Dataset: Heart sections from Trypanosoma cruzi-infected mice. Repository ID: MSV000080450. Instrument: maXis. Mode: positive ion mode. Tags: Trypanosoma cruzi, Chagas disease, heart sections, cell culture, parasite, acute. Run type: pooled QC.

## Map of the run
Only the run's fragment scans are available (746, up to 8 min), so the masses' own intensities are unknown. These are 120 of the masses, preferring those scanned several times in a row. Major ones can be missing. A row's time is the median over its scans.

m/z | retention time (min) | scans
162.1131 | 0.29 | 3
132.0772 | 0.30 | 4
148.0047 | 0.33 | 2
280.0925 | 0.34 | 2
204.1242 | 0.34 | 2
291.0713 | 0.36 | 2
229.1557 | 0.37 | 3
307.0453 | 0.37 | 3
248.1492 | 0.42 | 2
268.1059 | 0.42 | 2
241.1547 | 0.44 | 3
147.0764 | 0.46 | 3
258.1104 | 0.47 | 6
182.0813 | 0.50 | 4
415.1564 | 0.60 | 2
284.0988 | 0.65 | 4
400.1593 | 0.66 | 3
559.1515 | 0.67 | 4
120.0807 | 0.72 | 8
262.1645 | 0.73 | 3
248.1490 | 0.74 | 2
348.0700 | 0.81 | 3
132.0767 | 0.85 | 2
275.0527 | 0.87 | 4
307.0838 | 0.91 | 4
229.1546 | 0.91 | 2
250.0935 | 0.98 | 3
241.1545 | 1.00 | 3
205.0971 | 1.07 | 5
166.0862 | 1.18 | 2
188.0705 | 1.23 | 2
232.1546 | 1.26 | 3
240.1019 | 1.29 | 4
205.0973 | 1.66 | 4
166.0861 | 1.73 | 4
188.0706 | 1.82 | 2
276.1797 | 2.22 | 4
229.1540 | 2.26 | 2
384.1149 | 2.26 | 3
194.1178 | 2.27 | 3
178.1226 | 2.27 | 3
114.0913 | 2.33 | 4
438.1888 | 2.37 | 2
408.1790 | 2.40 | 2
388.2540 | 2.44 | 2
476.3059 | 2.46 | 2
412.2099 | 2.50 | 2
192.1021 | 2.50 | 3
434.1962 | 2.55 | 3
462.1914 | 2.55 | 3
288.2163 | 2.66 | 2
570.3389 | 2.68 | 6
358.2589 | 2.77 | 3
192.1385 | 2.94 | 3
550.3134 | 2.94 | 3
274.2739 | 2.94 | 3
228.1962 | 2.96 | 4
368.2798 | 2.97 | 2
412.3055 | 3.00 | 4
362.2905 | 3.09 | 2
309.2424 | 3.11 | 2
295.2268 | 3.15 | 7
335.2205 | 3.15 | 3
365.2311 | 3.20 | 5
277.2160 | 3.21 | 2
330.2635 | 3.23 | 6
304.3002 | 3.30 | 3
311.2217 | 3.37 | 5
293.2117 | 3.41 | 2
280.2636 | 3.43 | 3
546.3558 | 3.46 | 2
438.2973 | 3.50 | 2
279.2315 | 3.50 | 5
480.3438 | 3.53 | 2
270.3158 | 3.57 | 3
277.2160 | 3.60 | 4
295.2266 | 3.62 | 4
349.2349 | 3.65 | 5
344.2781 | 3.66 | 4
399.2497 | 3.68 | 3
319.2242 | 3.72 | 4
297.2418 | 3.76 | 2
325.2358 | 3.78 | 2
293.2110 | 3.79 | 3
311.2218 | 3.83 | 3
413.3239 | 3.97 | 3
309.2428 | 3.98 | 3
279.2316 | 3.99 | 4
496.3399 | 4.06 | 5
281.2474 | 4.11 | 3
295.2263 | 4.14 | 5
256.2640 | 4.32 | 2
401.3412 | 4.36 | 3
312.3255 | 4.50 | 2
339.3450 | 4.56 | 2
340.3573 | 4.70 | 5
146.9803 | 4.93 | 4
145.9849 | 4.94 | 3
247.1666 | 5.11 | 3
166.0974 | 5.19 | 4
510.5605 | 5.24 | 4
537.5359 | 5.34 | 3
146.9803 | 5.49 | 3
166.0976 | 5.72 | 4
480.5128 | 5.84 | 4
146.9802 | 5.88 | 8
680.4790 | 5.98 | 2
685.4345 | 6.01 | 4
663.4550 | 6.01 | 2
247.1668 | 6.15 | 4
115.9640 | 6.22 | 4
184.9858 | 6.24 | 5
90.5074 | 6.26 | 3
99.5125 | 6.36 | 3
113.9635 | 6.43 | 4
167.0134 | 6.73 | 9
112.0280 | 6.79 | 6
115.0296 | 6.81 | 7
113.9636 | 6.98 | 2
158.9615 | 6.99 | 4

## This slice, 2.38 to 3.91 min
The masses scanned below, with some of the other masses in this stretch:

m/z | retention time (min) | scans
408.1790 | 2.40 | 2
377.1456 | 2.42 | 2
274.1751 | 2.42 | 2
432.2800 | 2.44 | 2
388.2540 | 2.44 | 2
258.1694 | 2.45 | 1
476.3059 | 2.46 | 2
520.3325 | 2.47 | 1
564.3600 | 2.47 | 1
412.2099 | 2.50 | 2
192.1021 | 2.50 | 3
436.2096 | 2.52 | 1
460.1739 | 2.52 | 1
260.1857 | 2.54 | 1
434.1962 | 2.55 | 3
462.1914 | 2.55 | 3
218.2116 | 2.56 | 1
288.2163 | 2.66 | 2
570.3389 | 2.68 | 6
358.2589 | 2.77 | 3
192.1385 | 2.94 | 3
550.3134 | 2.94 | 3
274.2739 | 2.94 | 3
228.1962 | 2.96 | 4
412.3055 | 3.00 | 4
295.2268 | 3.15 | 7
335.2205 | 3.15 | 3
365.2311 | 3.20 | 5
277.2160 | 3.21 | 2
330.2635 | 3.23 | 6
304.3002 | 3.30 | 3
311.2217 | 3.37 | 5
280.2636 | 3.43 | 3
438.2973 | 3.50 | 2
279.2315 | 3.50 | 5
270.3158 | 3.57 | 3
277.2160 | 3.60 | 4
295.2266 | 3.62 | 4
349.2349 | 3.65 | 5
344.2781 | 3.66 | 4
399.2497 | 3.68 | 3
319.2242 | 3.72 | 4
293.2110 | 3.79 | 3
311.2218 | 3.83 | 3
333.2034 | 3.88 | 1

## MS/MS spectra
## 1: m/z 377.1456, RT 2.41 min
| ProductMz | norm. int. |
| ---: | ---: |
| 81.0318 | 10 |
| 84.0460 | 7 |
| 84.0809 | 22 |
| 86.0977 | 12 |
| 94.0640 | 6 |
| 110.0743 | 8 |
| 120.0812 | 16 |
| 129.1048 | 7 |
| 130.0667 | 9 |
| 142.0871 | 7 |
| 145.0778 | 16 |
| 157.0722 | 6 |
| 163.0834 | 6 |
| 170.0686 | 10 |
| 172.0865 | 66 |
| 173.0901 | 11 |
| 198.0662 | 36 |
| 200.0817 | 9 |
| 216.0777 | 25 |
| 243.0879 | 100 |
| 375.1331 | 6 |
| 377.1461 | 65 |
Likely Riboflavin, Cc1cc2nc3c(=O)[nH]c(=O)nc-3n(CC(O)C(O)C(O)CO)c2cc1C (C17H20N4O6, [M+H]+). (p = 0.80). Likely class: Pteridines and derivatives.
Annotated peaks:
84.0809: C5H10N+
94.0640: C6H8N+
120.0812: C8H10N+
142.0871: C7H12NO2+
157.0722: C5H9N4O2+
170.0686: C7H10N2O3+•
172.0865: C10H10N3+
198.0662: C11H8N3O+
200.0817: C11H10N3O+
243.0879: C12H11N4O2+
377.1461: precursor
Candidates for C17H20N4O6 [M+H]+, with the chance of each:
0.80 Riboflavin, Cc1cc2nc3c(=O)[nH]c(=O)nc-3n(CC(O)C(O)C(O)CO)c2cc1C
0.07 Cc1cc2nc(-c3nnco3)c(=O)n(CC(O)C(O)C(O)CO)c2cc1C
0.05 Cc1cc2nc3[nH]c(=O)n(CC(O)C(O)C(O)CO)c(=O)c3nc2cc1C
0.08 other

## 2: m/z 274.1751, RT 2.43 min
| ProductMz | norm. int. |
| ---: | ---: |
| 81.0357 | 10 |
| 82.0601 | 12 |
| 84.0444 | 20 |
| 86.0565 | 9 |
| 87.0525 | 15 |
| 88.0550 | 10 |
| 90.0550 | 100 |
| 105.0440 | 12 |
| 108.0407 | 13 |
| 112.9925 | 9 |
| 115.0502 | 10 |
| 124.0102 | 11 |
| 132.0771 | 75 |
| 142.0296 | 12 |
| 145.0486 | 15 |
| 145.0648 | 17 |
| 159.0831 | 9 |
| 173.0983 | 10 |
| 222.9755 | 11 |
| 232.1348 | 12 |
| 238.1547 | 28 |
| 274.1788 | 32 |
Tentative composition C12H24N3O4+. This scan alone may not settle the call. (p = 0.76).
Annotated peaks:
84.0444: C4H6NO+
90.0550: C3H8NO2+
105.0440: C6H5N2+
115.0502: C4H7N2O2+
132.0771: C4H10N3O2+
145.0486: C6H9O4+
145.0648: C10H9O+
238.1547: C12H20N3O2+ (loss of 2 H2O)
274.1788: precursor

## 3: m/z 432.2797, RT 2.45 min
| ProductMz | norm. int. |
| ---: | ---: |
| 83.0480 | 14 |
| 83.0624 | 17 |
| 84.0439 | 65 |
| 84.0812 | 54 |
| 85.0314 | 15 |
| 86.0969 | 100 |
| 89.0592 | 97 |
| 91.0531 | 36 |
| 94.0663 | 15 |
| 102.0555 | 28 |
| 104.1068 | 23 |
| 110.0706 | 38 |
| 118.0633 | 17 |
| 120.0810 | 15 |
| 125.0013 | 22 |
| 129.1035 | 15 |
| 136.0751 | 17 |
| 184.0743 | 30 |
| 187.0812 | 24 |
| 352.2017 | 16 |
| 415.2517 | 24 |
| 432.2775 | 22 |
Precursor loses NH3 to 415.2517. By mass alone: 120.0810 C8H10N+, 110.0706 C5H8N3+, 104.1068 C5H14NO+, 102.0555 C4H8NO2+, 89.0592 C4H9O2+, 86.0969 C5H12N+, 84.0812 C5H10N+, 84.0439 C4H6NO+. Commonly read as 120.0810 (phenylalanine immonium), 110.0706 (histidine immonium), 104.1068 (choline), though other structures fit. No confident formula. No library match.

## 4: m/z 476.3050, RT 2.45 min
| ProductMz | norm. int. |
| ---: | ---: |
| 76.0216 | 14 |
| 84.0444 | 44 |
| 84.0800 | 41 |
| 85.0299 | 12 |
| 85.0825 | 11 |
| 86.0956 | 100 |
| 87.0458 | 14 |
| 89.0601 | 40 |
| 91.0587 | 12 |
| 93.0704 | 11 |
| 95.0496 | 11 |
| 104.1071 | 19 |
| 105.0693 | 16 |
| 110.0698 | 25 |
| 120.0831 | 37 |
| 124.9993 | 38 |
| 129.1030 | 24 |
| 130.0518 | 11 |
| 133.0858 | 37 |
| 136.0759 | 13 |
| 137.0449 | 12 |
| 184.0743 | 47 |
By mass alone: 129.1030 C6H13N2O+, 105.0693 C8H9+, 104.1071 C5H14NO+, 95.0496 C6H7O+, 93.0704 C7H9+, 89.0601 C4H9O2+, 86.0956 C5H12N+, 84.0800 C5H10N+, 84.0444 C4H6NO+. Commonly read as 104.1071 (choline), 89.0601 (polyethylene glycol unit), 84.0800 (lysine or pipecolate immonium), though other structures fit. No confident formula. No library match.

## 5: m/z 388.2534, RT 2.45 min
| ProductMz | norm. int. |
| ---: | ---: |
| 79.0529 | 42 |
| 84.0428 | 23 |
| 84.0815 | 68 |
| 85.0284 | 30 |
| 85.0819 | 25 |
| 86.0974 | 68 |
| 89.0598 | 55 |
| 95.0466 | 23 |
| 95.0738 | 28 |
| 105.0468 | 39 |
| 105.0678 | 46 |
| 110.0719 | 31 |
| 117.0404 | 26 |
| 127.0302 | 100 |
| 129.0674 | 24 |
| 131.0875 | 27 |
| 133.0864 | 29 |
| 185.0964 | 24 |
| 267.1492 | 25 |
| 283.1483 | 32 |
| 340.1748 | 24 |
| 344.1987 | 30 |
Tentative composition C16H38NO9+. This scan alone may not settle the call.

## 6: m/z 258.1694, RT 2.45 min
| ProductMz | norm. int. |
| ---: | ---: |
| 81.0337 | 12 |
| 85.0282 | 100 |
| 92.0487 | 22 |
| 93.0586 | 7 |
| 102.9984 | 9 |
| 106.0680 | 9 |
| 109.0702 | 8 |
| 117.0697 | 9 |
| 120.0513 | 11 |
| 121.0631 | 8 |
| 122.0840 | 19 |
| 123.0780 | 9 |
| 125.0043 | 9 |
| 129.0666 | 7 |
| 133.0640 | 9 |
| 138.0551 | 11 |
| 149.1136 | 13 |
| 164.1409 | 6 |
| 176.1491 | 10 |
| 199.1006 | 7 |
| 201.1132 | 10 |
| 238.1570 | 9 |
Likely formula C13H23NO4 ([M+H]+, ion C13H24NO4+). (p = 0.77).
Annotated peaks:
81.0337: C5H5O+
85.0282: C4H5O2+
92.0487: C6H6N+
117.0697: C9H9+
133.0640: C9H9O+
138.0551: C7H8NO2+
201.1132: C10H17O4+ (loss of C3H7N)

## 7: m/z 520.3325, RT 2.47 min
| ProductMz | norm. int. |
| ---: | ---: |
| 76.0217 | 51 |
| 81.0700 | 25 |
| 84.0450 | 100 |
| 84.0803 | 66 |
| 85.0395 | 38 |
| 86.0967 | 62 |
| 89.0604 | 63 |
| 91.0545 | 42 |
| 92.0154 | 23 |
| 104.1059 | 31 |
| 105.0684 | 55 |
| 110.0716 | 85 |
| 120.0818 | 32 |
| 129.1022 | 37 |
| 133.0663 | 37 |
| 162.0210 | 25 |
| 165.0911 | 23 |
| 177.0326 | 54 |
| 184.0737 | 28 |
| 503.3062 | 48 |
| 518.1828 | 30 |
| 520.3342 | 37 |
Tentative composition C22H50NO12+. This scan alone may not settle the call. (p = 0.76).
Annotated peaks:
81.0700: C6H9+
89.0604: C4H9O2+
91.0545: C7H7+
165.0911: C10H13O2+
503.3062: C22H47O12+ (loss of NH3)
520.3342: precursor

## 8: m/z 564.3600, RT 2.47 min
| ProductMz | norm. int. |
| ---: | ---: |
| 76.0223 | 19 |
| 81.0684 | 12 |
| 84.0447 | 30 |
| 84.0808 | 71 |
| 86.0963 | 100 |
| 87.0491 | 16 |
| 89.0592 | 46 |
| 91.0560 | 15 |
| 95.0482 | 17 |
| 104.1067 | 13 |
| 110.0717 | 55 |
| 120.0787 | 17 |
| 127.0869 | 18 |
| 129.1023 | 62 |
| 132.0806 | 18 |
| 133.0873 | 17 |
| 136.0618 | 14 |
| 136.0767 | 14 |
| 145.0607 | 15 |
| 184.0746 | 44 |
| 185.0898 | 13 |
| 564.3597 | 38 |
By mass alone: 132.0806 C9H10N+, 127.0869 C6H11N2O+, 104.1067 C5H14NO+, 89.0592 C4H9O2+, 86.0963 C5H12N+, 84.0808 C5H10N+, 84.0447 C4H6NO+. Commonly read as 89.0592 (polyethylene glycol unit), 84.0808 (lysine or pipecolate immonium), 84.0447 (glutamate or glutamine fragment), though other structures fit. No confident formula. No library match.

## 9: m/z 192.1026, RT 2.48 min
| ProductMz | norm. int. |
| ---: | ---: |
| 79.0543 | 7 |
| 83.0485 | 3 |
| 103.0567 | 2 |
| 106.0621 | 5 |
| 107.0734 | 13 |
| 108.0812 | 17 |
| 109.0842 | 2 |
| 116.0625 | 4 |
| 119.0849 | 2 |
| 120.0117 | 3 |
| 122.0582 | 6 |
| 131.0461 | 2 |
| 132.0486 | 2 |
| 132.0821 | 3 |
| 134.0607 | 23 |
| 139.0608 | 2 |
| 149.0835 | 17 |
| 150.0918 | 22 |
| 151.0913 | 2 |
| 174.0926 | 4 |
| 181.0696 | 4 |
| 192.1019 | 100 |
Ion formula C11H14NO2+; adduct and structure open. This scan alone may not settle the call. (p = 0.98).
Annotated peaks:
79.0543: C6H7+
83.0485: C5H7O+
107.0734: C7H9N+•
108.0812: C7H10N+ (loss of C4H4O2)
116.0625: C9H8+•
119.0849: C9H11+ (loss of C2H3NO2)
134.0607: C8H8NO+ (loss of C3H6O)
149.0835: C9H11NO+•
150.0918: C9H12NO+ (loss of C2H2O)
192.1019: precursor

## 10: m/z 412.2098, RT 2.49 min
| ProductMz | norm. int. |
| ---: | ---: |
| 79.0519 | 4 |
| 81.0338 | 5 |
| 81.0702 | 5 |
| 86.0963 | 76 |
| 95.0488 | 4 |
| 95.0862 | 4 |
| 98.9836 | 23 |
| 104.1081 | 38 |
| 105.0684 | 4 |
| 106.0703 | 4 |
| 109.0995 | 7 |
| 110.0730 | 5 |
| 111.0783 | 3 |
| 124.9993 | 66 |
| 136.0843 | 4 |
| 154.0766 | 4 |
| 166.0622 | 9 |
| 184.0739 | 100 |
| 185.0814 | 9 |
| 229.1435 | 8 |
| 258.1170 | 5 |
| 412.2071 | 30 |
Tentatively the lipid LPC 9:1;O (C17H34NO8P, [M+H]+). (p = 0.50).
Annotated peaks:
81.0338: C5H5O+
81.0702: C6H9+
86.0963: C5H12N+
95.0488: C6H7O+
98.9836: H4O4P+
124.9993: C2H6O4P+
166.0622: C5H13NO3P+
184.0739: C5H15NO4P+
185.0814: C9H13O4+
229.1435: C12H21O4+
412.2071: precursor

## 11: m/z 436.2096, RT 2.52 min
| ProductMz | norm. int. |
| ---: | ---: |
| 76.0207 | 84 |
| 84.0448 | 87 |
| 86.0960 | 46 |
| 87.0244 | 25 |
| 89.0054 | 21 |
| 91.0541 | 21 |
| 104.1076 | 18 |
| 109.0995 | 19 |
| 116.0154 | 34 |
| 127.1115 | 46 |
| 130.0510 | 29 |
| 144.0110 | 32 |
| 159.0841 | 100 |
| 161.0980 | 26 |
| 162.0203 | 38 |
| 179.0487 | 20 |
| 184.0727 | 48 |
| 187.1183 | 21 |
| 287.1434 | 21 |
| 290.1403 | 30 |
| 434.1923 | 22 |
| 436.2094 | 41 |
By mass alone: 104.1076 C5H14NO+, 91.0541 C7H7+, 86.0960 C5H12N+, 84.0448 C4H6NO+. Commonly read as 104.1076 (choline), 91.0541 (benzyl or tropylium), 84.0448 (glutamate or glutamine fragment), though other structures fit. No confident formula. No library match.

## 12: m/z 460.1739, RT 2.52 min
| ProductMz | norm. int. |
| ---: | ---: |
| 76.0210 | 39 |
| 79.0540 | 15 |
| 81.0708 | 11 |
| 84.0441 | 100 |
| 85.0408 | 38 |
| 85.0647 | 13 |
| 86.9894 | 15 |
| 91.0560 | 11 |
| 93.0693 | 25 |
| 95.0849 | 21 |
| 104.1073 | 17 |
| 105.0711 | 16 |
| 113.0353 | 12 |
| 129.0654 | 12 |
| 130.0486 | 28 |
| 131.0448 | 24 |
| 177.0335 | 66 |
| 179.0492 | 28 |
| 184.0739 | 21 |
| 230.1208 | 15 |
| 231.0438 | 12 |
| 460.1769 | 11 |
Tentative composition C19H30N3O8S+. (p = 0.61).
Annotated peaks:
76.0210: C2H6NS+
79.0540: C6H7+
81.0708: C6H9+
84.0441: C4H6NO+
85.0647: C5H9O+
86.9894: C3H3OS+
93.0693: C7H9+
95.0849: C7H11+
104.1073: C5H14NO+
113.0353: C4H5N2O2+
129.0654: C5H9N2O2+
130.0486: C5H8NO3+
131.0448: C4H7N2O3+
230.1208: C11H20NO2S+
460.1769: precursor
Candidates for C19H29N3O8S [M+H]+, with the chance of each:
0.10 CCC=CC=CC(CC(=O)O)SCC(NC(=O)CCC(N)C(=O)O)C(=O)NCC(=O)O (in silico)
0.90 other

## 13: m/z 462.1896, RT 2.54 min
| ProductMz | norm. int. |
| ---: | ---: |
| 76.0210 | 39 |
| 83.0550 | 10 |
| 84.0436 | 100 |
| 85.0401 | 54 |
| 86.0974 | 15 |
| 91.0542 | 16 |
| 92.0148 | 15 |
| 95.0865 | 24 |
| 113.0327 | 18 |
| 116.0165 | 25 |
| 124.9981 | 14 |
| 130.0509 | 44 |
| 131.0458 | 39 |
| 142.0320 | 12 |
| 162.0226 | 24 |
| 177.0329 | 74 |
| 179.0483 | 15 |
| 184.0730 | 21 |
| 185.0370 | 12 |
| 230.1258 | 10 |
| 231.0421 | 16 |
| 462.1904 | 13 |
Likely formula C19H31N3O8S ([M+H]+, ion C19H32N3O8S+). (p = 0.78). Likely class: Carboxylic acids and derivatives.
Annotated peaks:
76.0210: C2H6NS+
84.0436: C4H6NO+
85.0401: C3H5N2O+
86.0974: C5H12N+
91.0542: C7H7+
95.0865: C7H11+
116.0165: C4H6NOS+
124.9981: C4HN2O3+
131.0458: C4H7N2O3+
142.0320: C6H8NOS+
162.0226: C5H8NO3S+
462.1904: precursor

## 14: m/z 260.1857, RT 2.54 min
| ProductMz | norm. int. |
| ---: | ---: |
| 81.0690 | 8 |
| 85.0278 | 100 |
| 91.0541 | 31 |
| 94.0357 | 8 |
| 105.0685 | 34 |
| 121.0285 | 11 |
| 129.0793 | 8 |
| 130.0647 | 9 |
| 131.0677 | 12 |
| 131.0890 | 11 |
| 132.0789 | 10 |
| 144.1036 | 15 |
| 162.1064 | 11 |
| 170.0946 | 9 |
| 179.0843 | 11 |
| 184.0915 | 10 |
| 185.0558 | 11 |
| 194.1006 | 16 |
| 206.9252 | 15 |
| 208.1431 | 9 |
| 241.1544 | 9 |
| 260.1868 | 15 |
Tentative composition C13H26NO4+. (p = 0.57).
Annotated peaks:
81.0690: C6H9+
85.0278: C4H5O2+
91.0541: C7H7+
121.0285: C7H5O2+
130.0647: C9H8N+
260.1868: precursor

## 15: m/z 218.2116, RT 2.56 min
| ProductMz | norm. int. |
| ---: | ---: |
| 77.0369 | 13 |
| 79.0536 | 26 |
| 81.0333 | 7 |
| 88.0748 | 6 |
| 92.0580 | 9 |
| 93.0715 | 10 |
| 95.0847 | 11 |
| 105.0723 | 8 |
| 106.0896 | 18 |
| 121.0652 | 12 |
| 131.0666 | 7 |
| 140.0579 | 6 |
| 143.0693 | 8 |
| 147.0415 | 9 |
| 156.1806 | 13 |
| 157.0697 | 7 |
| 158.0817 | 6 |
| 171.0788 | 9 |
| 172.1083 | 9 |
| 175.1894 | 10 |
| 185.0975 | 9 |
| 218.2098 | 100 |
Tentative composition C12H28NO2+.

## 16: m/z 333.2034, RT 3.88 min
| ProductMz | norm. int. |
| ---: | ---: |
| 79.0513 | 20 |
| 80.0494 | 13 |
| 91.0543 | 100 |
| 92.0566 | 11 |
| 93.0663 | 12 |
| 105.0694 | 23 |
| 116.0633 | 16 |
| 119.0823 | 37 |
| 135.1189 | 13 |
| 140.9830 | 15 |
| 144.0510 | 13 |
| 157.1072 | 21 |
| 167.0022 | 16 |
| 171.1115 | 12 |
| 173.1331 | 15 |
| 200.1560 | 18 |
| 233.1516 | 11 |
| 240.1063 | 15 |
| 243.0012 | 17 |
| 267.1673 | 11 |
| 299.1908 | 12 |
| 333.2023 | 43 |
Tentative composition C18H30NaO4+. Another ion of the same compound would help confirm this. (p = 0.89).
Annotated peaks:
91.0543: C7H7+
105.0694: C8H9+
173.1331: C13H17+
200.1560: C15H20+•
233.1516: C13H22NaO2+
333.2023: precursor

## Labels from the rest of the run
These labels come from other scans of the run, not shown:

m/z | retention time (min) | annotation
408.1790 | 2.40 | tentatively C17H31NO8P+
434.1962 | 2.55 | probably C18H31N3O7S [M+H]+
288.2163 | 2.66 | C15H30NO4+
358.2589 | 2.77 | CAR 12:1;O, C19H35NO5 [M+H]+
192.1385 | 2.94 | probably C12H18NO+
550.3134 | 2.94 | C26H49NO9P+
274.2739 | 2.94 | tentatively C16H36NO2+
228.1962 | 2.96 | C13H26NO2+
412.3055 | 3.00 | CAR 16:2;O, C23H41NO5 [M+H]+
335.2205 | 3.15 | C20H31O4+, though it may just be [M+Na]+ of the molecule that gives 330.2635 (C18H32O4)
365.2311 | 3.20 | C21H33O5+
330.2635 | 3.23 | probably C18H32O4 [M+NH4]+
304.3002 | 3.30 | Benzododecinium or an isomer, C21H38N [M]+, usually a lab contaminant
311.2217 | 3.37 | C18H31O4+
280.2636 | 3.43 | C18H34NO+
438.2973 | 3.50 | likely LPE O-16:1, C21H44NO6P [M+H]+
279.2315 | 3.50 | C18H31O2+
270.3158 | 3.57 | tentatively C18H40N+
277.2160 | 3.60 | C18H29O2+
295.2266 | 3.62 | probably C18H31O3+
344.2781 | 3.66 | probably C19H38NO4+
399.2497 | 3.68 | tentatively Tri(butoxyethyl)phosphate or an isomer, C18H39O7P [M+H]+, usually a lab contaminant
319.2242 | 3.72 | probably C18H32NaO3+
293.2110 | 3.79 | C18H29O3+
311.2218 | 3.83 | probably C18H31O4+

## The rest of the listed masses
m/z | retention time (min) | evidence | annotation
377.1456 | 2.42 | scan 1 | likely Riboflavin, C17H20N4O6 [M+H]+
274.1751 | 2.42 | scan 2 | tentatively C12H24N3O4+
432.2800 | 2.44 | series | probably a PEG-type polymer or detergent, one of a series 44.026 Da apart in neutral mass
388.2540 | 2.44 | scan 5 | tentatively C16H38NO9+, in a PEG-type series, so probably a contaminant
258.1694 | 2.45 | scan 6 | probably C13H23NO4 [M+H]+
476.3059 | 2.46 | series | probably a PEG-type polymer or detergent, one of a series 44.026 Da apart in neutral mass
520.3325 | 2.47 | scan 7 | tentatively C22H50NO12+, in a PEG-type series, so probably a contaminant
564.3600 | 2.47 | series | probably a PEG-type polymer or detergent, one of a series 44.026 Da apart in neutral mass
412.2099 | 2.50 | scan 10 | tentatively LPC 9:1;O, C17H34NO8P [M+H]+
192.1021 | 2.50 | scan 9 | probably C11H14NO2+
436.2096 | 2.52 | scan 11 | unknown
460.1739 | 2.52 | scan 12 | tentatively C19H30N3O8S+
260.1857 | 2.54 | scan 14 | tentatively C13H26NO4+
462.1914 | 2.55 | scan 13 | probably C19H31N3O8S [M+H]+
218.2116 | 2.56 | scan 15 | tentatively C12H28NO2+
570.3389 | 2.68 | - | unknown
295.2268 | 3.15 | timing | probably [M+H-H2O]+ of the molecule that gives 330.2635 (C18H32O4)
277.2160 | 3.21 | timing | probably [M+H-2H2O]+ of the molecule that gives 330.2635 (C18H32O4)
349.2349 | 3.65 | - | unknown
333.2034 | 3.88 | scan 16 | tentatively C18H30NaO4+

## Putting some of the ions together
- At 3.23 min, 3 masses probably come from one molecule, C18H32O4: 330.2635 [M+NH4]+, 295.2268 [M+H-H2O]+ and 277.2160 [M+H-2H2O]+.